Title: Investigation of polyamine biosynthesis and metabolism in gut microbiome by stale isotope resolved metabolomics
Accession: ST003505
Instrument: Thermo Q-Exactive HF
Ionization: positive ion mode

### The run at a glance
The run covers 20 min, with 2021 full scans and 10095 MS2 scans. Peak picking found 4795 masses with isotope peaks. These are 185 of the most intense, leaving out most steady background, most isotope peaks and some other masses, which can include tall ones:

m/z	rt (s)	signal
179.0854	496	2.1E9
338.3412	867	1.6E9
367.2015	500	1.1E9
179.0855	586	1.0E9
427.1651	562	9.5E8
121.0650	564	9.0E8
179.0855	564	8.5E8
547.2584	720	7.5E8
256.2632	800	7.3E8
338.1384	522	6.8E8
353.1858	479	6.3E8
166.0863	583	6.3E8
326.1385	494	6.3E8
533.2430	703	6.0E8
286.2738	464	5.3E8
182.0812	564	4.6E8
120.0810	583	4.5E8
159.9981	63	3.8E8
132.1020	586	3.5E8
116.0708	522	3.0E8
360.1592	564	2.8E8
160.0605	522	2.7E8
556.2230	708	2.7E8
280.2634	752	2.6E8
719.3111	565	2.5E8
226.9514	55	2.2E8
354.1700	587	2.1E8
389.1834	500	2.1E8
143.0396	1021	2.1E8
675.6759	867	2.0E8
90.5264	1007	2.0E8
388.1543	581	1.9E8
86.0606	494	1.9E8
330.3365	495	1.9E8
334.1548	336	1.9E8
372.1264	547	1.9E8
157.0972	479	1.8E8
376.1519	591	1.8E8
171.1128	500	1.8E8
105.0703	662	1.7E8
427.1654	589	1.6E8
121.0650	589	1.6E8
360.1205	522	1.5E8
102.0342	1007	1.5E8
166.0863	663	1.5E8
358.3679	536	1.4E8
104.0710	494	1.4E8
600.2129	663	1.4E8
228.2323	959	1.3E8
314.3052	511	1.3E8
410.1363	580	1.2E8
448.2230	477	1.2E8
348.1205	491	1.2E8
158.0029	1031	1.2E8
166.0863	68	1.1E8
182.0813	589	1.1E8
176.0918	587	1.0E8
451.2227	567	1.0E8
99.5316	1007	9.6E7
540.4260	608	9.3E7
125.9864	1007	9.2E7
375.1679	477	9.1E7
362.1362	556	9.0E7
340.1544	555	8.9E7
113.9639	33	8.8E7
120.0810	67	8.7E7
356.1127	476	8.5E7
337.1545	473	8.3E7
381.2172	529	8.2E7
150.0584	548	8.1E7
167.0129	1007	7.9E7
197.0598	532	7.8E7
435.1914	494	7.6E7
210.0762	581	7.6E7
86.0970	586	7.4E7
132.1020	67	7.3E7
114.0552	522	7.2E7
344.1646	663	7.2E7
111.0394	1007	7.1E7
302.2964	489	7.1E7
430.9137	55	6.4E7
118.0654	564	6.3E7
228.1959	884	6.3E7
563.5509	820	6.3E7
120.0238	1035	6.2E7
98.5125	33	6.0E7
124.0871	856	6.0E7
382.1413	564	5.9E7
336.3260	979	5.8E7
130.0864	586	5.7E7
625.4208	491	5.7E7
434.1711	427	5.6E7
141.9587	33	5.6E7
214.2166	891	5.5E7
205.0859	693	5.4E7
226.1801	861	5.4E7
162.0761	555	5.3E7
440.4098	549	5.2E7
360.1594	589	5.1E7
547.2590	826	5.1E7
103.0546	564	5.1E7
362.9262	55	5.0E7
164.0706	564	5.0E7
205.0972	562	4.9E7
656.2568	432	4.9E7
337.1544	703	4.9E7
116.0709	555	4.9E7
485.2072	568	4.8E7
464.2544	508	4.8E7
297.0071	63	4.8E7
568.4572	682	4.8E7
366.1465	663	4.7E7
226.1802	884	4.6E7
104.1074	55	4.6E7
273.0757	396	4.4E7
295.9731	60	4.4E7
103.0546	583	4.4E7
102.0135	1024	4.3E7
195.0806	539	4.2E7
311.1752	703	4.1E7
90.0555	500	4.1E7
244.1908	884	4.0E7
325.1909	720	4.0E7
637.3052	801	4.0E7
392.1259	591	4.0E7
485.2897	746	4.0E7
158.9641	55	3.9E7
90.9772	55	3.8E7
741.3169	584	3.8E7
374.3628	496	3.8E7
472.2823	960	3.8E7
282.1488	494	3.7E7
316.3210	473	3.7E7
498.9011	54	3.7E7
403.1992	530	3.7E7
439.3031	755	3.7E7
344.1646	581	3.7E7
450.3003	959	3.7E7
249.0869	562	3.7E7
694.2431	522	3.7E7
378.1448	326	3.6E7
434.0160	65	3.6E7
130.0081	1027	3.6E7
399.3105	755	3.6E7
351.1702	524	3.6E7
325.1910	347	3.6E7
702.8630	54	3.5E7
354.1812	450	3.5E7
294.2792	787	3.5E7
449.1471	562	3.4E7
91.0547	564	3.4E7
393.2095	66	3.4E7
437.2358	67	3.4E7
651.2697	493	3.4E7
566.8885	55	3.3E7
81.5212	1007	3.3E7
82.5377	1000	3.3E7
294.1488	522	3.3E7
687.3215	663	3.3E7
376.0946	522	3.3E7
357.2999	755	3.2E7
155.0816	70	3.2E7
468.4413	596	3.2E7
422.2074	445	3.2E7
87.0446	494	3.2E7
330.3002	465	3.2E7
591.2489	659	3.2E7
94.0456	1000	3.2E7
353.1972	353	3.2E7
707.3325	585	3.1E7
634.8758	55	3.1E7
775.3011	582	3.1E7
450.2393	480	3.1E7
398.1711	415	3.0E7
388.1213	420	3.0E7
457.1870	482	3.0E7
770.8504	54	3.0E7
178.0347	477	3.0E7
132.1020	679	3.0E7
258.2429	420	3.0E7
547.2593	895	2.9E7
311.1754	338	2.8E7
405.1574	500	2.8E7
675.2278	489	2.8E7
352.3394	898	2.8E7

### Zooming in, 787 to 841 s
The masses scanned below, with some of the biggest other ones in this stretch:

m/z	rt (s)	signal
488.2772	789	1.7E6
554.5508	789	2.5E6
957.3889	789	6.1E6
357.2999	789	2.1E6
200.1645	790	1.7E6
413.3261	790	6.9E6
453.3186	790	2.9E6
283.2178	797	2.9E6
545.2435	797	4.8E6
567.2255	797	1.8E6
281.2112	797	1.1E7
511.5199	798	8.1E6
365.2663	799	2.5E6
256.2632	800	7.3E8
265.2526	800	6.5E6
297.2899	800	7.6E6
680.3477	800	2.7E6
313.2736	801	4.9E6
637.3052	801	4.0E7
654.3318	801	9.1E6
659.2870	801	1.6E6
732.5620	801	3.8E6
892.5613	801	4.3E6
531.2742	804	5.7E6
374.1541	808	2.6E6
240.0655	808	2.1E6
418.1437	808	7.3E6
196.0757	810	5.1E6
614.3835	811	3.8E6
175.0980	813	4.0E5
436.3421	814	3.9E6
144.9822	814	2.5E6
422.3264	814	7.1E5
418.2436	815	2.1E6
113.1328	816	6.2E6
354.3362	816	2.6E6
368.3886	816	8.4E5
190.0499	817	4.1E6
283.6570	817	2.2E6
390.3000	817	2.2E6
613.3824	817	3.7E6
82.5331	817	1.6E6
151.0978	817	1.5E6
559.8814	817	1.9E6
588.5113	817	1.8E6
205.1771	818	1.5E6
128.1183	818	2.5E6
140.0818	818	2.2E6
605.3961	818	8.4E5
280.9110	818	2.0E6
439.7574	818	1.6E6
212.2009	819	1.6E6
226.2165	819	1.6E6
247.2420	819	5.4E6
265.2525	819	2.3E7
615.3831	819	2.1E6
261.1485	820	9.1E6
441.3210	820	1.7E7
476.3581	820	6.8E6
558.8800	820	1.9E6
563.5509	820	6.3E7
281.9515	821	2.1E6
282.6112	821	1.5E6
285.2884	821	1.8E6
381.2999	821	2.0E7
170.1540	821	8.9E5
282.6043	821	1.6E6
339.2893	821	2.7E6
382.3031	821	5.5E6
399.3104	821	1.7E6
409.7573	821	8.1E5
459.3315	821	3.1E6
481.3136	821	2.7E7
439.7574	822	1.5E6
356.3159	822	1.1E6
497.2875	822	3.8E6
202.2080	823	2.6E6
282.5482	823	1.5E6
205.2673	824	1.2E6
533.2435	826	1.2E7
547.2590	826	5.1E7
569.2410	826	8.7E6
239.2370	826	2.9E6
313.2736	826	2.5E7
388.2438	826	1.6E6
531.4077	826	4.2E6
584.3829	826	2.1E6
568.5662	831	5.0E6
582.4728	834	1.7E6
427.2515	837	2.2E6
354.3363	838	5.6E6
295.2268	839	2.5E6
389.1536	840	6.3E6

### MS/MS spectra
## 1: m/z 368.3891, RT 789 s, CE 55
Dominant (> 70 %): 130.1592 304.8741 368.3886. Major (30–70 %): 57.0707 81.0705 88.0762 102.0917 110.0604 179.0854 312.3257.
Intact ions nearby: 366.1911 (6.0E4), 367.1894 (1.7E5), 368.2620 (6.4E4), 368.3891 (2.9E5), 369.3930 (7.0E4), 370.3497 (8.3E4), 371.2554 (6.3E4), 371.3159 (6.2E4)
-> Best ion formula, uncertain: C24H50NO+. This scan alone may not settle the call.

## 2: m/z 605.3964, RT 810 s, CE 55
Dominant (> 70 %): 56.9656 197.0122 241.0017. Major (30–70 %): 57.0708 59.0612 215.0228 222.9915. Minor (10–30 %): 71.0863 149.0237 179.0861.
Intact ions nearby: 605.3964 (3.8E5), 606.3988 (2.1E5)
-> By mass alone: 149.0237 C8H5O3+, 71.0863 C5H11+. Commonly read as 149.0237 (phthalate), though other structures fit.

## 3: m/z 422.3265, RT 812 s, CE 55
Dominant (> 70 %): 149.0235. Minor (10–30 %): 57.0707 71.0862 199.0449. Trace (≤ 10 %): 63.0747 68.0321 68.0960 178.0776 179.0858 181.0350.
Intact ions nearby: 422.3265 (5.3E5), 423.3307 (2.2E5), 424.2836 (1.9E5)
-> Ion formula C25H44NO4+; adduct and structure open. This scan alone may not settle the call. Estimated probability 0.96.
Peaks:
- 57.0707 C4H9+
- 71.0862 C5H11+
- 149.0235 C8H5O3+
- 179.0858 C14H11+

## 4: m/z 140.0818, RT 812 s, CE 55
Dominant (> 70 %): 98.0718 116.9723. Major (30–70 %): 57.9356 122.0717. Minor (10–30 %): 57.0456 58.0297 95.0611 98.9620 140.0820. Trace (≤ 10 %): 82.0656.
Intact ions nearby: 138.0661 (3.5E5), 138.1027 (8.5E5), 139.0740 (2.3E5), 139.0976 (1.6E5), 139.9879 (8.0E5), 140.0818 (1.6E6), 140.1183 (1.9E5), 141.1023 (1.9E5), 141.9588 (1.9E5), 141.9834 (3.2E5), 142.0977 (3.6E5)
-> C6H10N3O+; most likely C6H9N3O as [M+H]+. No structure assigned. Estimated probability 0.83.
Peaks:
- 57.0456 C2H5N2+
- 58.0297 C2H4NO+
- 82.0656 C5H8N+
- 95.0611 C5H7N2+
- 98.0718 C4H8N3+
- 122.0717 C6H8N3+
- 140.0820 precursor
Possible structures for C6H9N3O [M+H]+ (probability):
- 4-Amino-5-hydroxymethyl-2-methylpyrimidine, Cc1ncc(CO)c(=N)[nH]1: 4%
- N-(1-methylpyrazol-4-yl)acetamide, CC(=O)Nc1cnn(C)c1: 4%
- N-(5-methyl-1H-pyrazol-4-yl)acetamide, CC(=O)Nc1cn[nH]c1C: 3%
- not listed: 89%

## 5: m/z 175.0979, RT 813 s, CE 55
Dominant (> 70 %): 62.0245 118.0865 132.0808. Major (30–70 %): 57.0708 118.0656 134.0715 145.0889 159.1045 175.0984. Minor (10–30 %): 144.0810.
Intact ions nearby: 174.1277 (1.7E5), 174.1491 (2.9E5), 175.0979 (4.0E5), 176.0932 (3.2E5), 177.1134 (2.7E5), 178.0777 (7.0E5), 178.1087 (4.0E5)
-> Ion formula C9H11N4+; adduct and structure open. This scan alone may not settle the call.

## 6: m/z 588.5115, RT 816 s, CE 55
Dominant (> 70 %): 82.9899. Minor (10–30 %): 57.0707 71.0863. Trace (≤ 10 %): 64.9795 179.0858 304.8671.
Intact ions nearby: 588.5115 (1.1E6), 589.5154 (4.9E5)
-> Tentative formulas, best first: C34H71NO4P+, score 0.63. The first would be C34H70NO4P as [M+H]+. If C34H71NO4P+: peaks explained: 82.9899 H4O3P+, 71.0863 C5H11+, 57.0707 C4H9+.

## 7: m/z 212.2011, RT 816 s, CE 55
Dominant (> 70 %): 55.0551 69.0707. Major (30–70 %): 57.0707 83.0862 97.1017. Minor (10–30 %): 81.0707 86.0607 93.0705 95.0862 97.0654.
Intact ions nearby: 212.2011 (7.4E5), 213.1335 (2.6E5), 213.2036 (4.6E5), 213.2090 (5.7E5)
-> By mass alone: 97.1017 C7H13+, 97.0654 C6H9O+, 95.0862 C7H11+, 86.0607 C4H8NO+, 83.0862 C6H11+, 81.0707 C6H9+, 69.0707 C5H9+.

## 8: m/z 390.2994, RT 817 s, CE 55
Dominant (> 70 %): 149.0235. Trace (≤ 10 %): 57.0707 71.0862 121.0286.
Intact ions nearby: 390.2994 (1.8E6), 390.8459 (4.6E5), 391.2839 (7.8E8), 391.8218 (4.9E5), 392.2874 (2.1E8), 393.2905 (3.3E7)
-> Best ion formula, uncertain: C24H40NO3+. Estimated probability 0.52.
Peaks:
- 57.0707 C4H9+
- 71.0862 C5H11+
- 121.0286 C7H5O2+
- 149.0235 C8H5O3+

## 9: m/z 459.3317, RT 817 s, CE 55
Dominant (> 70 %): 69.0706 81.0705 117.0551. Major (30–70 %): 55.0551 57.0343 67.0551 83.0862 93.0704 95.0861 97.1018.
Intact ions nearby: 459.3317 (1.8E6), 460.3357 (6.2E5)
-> Ion formula C25H47O7+; adduct and structure open. Another ion of the same compound would help confirm this. Estimated probability 0.92.
Peaks:
- 55.0551 C4H7+
- 57.0343 C3H5O+
- 67.0551 C5H7+
- 69.0706 C5H9+
- 81.0705 C6H9+
- 83.0862 C6H11+
- 93.0704 C7H9+
- 95.0861 C7H11+
- 97.1018 C7H13+
- 117.0551 C5H9O3+

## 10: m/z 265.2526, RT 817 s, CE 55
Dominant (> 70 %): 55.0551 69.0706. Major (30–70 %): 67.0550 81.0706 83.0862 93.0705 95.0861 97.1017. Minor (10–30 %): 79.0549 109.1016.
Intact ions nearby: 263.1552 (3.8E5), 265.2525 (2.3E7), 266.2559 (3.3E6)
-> Ion formula C18H33O+; adduct and structure open. Estimated probability 1.00.
Peaks:
- 55.0551 C4H7+
- 67.0550 C5H7+
- 69.0706 C5H9+
- 79.0549 C6H7+
- 81.0706 C6H9+
- 83.0862 C6H11+
- 93.0705 C7H9+
- 95.0861 C7H11+
- 97.1017 C7H13+
- 109.1016 C8H13+

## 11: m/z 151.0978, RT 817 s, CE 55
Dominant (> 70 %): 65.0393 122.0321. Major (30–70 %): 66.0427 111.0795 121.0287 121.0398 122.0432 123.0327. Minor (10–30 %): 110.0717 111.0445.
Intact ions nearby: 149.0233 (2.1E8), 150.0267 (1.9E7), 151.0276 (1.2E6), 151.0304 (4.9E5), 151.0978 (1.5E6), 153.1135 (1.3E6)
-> C7H11N4+; most likely C7H10N4 as [M+H]+. No structure assigned. The spectrum may be mixed.

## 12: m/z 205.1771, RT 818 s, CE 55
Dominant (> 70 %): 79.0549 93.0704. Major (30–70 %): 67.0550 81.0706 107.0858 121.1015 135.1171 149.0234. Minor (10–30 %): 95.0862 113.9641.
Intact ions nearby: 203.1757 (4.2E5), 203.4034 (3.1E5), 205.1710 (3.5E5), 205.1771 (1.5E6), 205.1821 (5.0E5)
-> No confident match or formula.

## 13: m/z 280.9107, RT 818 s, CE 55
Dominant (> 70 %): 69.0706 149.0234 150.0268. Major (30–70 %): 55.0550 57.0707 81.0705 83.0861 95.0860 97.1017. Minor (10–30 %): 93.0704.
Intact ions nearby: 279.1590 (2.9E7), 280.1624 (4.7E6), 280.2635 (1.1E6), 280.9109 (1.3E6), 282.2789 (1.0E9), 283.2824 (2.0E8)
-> By mass alone: 69.0706 C5H9+. The spectrum may be mixed.

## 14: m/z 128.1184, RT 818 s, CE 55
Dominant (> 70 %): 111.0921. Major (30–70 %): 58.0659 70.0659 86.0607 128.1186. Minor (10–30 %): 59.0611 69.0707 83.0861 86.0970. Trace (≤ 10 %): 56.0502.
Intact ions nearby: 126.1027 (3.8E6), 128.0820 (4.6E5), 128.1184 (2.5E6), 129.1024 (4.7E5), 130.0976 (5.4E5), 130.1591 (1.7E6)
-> Ion formula C6H14N3+; adduct and structure open. Estimated probability 1.00.
Peaks:
- 56.0502 C3H6N+
- 58.0659 C3H8N+
- 59.0611 C2H7N2+
- 69.0707 C5H9+
- 70.0659 C4H8N+
- 86.0970 C5H12N+
- 111.0921 C6H11N2+
- 128.1186 precursor
Possible structures for C6H13N3 [M+H]+ (probability):
- 3-(3-aminopropylamino)propanenitrile, N#CCCNCCCN: 5%
- (2-methyl-1,4,5,6-tetrahydropyrimidin-6-yl)methanamine, CC1=NCCC(CN)N1: 5%
- not listed: 90%

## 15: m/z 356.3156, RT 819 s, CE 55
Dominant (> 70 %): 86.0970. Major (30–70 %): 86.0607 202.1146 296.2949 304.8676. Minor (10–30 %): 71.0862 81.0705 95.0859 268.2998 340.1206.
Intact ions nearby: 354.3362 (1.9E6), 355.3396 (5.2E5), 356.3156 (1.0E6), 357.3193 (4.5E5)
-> Best ion formula, uncertain: C21H42NO3+. Estimated probability 0.87.
Peaks:
- 71.0862 C5H11+
- 81.0705 C6H9+
- 86.0607 C4H8NO+
- 86.0970 C5H12N+
- 95.0859 C7H11+

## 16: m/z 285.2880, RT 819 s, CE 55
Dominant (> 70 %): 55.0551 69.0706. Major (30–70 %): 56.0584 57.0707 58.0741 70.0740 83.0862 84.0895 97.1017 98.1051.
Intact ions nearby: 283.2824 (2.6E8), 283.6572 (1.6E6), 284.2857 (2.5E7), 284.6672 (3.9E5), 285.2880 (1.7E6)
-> By mass alone: 83.0862 C6H11+, 69.0706 C5H9+.

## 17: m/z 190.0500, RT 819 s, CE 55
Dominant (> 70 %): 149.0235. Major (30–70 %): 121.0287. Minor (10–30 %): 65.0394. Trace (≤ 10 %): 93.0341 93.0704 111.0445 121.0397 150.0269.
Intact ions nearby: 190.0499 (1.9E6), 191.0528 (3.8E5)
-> Ion formula C10H8NO3+; adduct and structure open. Estimated probability 0.99.
Peaks:
- 65.0394 C5H5+
- 93.0341 C6H5O+
- 121.0287 C7H5O2+
- 149.0235 C8H5O3+

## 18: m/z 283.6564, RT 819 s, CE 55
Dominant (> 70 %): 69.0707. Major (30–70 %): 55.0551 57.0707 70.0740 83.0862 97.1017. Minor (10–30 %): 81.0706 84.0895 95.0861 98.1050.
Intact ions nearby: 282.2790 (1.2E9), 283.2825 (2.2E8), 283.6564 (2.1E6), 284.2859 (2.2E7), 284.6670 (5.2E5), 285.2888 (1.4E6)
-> By mass alone: 83.0862 C6H11+, 81.0706 C6H9+, 69.0707 C5H9+. The spectrum may be mixed.

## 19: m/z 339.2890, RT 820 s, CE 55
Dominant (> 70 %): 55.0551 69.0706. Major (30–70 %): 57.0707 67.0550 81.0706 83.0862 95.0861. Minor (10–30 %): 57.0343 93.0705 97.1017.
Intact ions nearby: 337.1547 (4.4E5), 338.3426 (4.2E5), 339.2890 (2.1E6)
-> C21H39O3+; most likely C21H40O4 as [M+H-H2O]+. No structure assigned. Estimated probability 0.96.
Peaks:
- 55.0551 C4H7+
- 57.0343 C3H5O+
- 57.0707 C4H9+
- 67.0550 C5H7+
- 69.0706 C5H9+
- 81.0706 C6H9+
- 83.0862 C6H11+
- 93.0705 C7H9+
- 95.0861 C7H11+
- 97.1017 C7H13+

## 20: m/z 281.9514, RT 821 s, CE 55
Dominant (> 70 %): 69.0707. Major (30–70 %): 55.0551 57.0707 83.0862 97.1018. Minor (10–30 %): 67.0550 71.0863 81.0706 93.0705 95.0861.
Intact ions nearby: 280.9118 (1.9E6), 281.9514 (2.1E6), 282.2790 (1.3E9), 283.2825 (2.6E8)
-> By mass alone: 81.0706 C6H9+, 71.0863 C5H11+, 69.0707 C5H9+, 67.0550 C5H7+. The spectrum may be mixed.

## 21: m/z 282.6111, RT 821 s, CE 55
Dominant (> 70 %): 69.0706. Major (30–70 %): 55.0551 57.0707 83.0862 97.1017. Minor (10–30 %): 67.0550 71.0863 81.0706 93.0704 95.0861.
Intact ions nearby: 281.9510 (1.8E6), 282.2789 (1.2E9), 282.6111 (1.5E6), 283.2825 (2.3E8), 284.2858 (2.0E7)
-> By mass alone: 81.0706 C6H9+, 71.0863 C5H11+, 69.0706 C5H9+, 67.0550 C5H7+. The spectrum may be mixed.

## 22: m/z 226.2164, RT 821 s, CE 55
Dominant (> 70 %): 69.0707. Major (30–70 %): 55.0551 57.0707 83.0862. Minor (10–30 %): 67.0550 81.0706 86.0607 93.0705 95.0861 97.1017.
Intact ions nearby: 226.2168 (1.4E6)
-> Ion formula C14H28NO+; adduct and structure open. Estimated probability 1.00. Likely class: Fatty Acyls.
Peaks:
- 55.0551 C4H7+
- 57.0707 C4H9+
- 67.0550 C5H7+
- 69.0707 C5H9+
- 81.0706 C6H9+
- 83.0862 C6H11+
- 86.0607 C4H8NO+
- 93.0705 C7H9+
- 95.0861 C7H11+
- 97.1017 C7H13+

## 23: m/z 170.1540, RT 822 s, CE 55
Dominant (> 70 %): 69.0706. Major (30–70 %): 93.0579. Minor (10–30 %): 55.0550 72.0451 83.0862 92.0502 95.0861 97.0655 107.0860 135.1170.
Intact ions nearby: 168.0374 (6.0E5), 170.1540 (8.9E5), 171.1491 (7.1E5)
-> C10H20NO+; most likely C10H19NO as [M+H]+. No structure assigned. Estimated probability 0.78.
Peaks:
- 55.0550 C4H7+
- 69.0706 C5H9+
- 72.0451 C3H6NO+
- 83.0862 C6H11+
- 95.0861 C7H11+
- 97.0655 C6H9O+
- 107.0860 C8H11+
- 135.1170 C10H15+

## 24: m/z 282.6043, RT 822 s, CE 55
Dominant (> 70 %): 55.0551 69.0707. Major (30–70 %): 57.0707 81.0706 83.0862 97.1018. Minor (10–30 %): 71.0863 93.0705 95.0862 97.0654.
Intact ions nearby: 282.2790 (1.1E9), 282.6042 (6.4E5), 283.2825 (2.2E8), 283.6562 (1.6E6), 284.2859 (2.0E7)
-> By mass alone: 81.0706 C6H9+, 71.0863 C5H11+. The spectrum may be mixed.

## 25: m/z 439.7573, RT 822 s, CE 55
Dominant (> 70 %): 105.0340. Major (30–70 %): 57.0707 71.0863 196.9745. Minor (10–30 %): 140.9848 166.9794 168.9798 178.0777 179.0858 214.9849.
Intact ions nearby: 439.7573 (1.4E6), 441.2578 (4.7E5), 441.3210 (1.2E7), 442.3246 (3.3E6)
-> By mass alone: 71.0863 C5H11+.

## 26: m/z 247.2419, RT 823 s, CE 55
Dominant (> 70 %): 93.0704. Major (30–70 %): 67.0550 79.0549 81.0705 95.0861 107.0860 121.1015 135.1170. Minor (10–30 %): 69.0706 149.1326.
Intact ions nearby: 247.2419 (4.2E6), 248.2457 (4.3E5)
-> Ion formula C18H31+; adduct and structure open. Estimated probability 1.00.
Peaks:
- 67.0550 C5H7+
- 69.0706 C5H9+
- 79.0549 C6H7+
- 81.0705 C6H9+
- 93.0704 C7H9+
- 95.0861 C7H11+
- 107.0860 C8H11+
- 121.1015 C9H13+
- 135.1170 C10H15+
- 149.1326 C11H17+

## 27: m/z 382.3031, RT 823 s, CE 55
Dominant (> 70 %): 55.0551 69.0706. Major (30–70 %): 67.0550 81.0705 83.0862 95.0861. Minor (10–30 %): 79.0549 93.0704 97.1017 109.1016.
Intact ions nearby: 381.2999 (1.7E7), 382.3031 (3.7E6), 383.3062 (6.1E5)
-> Best ion formula, uncertain: C23H41O4+.

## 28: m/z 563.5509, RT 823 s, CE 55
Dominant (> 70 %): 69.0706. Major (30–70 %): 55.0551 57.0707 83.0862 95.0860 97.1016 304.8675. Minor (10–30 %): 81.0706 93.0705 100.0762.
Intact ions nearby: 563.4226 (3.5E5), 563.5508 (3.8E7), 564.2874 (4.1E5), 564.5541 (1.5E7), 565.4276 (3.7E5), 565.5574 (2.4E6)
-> Ion formula C36H71N2O2+; adduct and structure open. Estimated probability 1.00.
Peaks:
- 55.0551 C4H7+
- 57.0707 C4H9+
- 69.0706 C5H9+
- 81.0706 C6H9+
- 83.0862 C6H11+
- 93.0705 C7H9+
- 95.0860 C7H11+
- 97.1016 C7H13+
- 100.0762 C5H10NO+

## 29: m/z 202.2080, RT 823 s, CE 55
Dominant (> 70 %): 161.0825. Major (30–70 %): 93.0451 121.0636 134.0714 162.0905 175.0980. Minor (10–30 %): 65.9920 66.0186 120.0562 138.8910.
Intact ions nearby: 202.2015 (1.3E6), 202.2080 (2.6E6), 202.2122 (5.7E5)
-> Not annotated.

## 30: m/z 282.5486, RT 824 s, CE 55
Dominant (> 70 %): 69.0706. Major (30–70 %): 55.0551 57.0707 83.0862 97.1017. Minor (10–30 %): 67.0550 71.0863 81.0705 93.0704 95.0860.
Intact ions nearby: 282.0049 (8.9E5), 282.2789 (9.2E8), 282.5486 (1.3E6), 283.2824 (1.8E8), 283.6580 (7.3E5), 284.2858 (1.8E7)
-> By mass alone: 81.0705 C6H9+, 71.0863 C5H11+, 69.0706 C5H9+, 67.0550 C5H7+. The spectrum may be mixed.

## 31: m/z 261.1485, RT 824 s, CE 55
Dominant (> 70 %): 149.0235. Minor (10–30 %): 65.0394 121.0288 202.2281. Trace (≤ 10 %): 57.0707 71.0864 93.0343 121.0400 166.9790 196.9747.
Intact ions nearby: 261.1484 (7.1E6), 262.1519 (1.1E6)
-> Ion formula C16H21O3+; adduct and structure open. Estimated probability 1.00.
Peaks:
- 57.0707 C4H9+
- 65.0394 C5H5+
- 121.0288 C7H5O2+
- 149.0235 C8H5O3+

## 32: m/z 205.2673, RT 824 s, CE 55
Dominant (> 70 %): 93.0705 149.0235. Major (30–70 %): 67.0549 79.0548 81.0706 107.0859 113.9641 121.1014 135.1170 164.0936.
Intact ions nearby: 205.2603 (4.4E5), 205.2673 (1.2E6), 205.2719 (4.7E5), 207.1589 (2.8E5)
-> Not annotated.

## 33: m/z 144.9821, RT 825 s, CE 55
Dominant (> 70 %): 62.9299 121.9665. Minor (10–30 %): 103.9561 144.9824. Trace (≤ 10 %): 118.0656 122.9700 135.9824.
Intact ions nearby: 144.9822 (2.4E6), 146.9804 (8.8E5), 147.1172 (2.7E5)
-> Reads as inorganic or metal-containing ion. This scan alone may not settle the call. Estimated probability 0.78.

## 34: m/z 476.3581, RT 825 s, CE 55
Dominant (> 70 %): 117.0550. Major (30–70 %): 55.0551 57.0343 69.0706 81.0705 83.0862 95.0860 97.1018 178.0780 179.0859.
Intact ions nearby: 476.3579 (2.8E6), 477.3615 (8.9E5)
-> Elutes with scan 9, and together they fit one molecule, C25H46O7, as [M+H]+ there and [M+NH4]+ here. So this ion is probably C25H50NO7+.
Peaks:
- 55.0551 C4H7+
- 57.0343 C3H5O+
- 69.0706 C5H9+
- 81.0705 C6H9+
- 83.0862 C6H11+
- 95.0860 C7H11+
- 97.1018 C7H13+
- 117.0550 C5H9O3+
- 178.0780 C14H10+•
- 179.0859 C14H11+

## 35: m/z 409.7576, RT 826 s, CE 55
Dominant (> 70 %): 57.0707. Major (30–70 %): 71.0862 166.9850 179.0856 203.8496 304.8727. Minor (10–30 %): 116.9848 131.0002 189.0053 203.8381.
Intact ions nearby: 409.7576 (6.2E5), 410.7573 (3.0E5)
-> By mass alone: 71.0862 C5H11+.

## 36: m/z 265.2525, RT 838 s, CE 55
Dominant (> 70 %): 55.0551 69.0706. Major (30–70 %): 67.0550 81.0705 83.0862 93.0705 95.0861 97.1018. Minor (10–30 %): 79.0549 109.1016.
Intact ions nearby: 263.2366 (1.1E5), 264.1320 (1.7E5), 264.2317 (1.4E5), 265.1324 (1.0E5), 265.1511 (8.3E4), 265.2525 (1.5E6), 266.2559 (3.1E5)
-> Ion formula C18H33O+; adduct and structure open. Estimated probability 1.00.
Peaks:
- 55.0551 C4H7+
- 67.0550 C5H7+
- 69.0706 C5H9+
- 79.0549 C6H7+
- 81.0705 C6H9+
- 83.0862 C6H11+
- 93.0705 C7H9+
- 95.0861 C7H11+
- 97.1018 C7H13+
- 109.1016 C8H13+

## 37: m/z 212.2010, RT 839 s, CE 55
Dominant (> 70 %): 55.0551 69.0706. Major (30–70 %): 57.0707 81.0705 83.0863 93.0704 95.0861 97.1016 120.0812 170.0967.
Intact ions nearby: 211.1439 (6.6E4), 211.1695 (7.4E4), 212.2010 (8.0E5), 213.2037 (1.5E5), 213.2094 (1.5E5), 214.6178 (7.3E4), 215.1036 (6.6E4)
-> Ion formula C13H26NO+; adduct and structure open. Estimated probability 1.00.
Peaks:
- 55.0551 C4H7+
- 57.0707 C4H9+
- 69.0706 C5H9+
- 81.0705 C6H9+
- 83.0863 C6H11+
- 93.0704 C7H9+
- 95.0861 C7H11+
- 97.1016 C7H13+

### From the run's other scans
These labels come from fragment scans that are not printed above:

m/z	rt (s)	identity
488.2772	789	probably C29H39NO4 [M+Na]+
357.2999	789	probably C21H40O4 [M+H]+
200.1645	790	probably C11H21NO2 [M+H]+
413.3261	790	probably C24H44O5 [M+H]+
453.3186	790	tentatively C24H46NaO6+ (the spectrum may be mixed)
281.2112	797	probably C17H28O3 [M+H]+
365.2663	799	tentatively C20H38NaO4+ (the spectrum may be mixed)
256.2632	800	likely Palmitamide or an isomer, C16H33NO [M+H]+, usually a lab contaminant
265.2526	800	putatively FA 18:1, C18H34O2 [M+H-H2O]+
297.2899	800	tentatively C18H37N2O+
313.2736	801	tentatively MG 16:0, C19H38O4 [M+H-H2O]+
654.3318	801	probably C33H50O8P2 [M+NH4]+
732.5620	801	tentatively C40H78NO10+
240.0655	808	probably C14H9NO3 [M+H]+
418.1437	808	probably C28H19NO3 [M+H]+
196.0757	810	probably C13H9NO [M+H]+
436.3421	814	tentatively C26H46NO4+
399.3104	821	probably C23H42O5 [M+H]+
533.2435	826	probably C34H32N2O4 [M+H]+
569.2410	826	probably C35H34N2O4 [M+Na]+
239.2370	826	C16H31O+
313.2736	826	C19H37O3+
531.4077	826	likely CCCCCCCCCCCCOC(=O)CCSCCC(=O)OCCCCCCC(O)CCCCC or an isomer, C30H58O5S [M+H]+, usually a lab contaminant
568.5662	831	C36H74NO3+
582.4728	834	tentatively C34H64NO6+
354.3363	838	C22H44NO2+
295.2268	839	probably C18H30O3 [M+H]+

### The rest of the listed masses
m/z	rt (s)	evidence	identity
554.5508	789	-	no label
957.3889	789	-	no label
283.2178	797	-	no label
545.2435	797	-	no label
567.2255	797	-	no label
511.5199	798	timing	probably [2M+H]+ of the molecule that gives 256.2632 (likely Palmitamide or an isomer), usually a lab contaminant
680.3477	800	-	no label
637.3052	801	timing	probably [M+H]+ of the molecule that gives 654.3318 (C33H50O8P2)
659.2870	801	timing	probably [M+Na]+ of the molecule that gives 654.3318 (C33H50O8P2)
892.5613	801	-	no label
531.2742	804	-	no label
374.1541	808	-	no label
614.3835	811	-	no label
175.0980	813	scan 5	probably C9H11N4+
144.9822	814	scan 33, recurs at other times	probably an inorganic or metal-containing ion (perhaps background, or a peak's tail)
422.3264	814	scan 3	probably C25H44NO4+
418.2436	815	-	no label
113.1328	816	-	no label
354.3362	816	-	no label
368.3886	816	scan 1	tentatively C24H50NO+
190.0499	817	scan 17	C10H8NO3+
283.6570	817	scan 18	no label
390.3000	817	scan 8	tentatively C24H40NO3+
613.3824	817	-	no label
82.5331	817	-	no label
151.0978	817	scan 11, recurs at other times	probably C7H10N4 [M+H]+ (the spectrum may be mixed) (perhaps background, or a peak's tail)
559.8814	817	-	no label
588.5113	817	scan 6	no label
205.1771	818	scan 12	no label
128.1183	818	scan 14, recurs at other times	C6H14N3+ (perhaps background, or a peak's tail)
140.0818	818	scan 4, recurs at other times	probably C6H9N3O [M+H]+ (perhaps background, or a peak's tail)
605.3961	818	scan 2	no label
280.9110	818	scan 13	no label
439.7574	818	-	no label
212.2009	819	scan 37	C13H26NO+
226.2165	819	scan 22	C14H28NO+
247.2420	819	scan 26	C18H31+
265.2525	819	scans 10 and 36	C18H33O+
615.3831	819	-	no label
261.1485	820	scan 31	C16H21O3+
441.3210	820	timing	probably [M+H-H2O]+ of the molecule that gives 476.3581 (C25H46O7)
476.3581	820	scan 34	probably C25H46O7 [M+NH4]+
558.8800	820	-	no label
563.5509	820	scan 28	C36H71N2O2+
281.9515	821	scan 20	no label
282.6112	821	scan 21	no label
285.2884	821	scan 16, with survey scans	probably an isotope peak of 282.2789
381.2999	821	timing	probably [M+H-H2O]+ of the molecule that gives 399.3104 (C23H42O5)
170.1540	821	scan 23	probably C10H19NO [M+H]+
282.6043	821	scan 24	no label
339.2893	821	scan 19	probably C21H40O4 [M+H-H2O]+
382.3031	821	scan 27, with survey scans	probably an isotope peak of 381.2999
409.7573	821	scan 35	no label
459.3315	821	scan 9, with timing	probably [M+H]+ of the molecule that gives 476.3581 (C25H46O7)
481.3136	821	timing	probably [M+Na]+ of the molecule that gives 476.3581 (C25H46O7)
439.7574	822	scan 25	no label
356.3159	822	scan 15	tentatively C21H42NO3+
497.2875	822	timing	probably [M+K]+ of the molecule that gives 476.3581 (C25H46O7)
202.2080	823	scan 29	no label
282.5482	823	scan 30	no label
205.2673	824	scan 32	no label
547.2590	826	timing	probably [M+H]+ of the molecule that gives 569.2410 (C35H34N2O4)
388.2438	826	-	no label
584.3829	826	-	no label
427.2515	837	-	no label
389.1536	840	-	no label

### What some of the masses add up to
- At 800 s, 2 masses probably come from one molecule, likely Palmitamide or an isomer (C16H33NO), usually a lab contaminant: 256.2632 [M+H]+ and 511.5199 [2M+H]+.
- At 801 s, 3 masses probably come from one molecule, C33H50O8P2: 654.3318 [M+NH4]+, 637.3052 [M+H]+ and 659.2870 [M+Na]+.
- At 820 s, 5 masses probably come from one molecule, C25H46O7: 476.3581 [M+NH4]+, 459.3315 [M+H]+, 481.3136 [M+Na]+, 497.2875 [M+K]+ and 441.3210 [M+H-H2O]+.
- At 821 s, 2 masses probably come from one molecule, C23H42O5: 399.3104 [M+H]+ and 381.2999 [M+H-H2O]+.
- At 826 s, 2 masses probably come from one molecule, C35H34N2O4: 569.2410 [M+Na]+ and 547.2590 [M+H]+.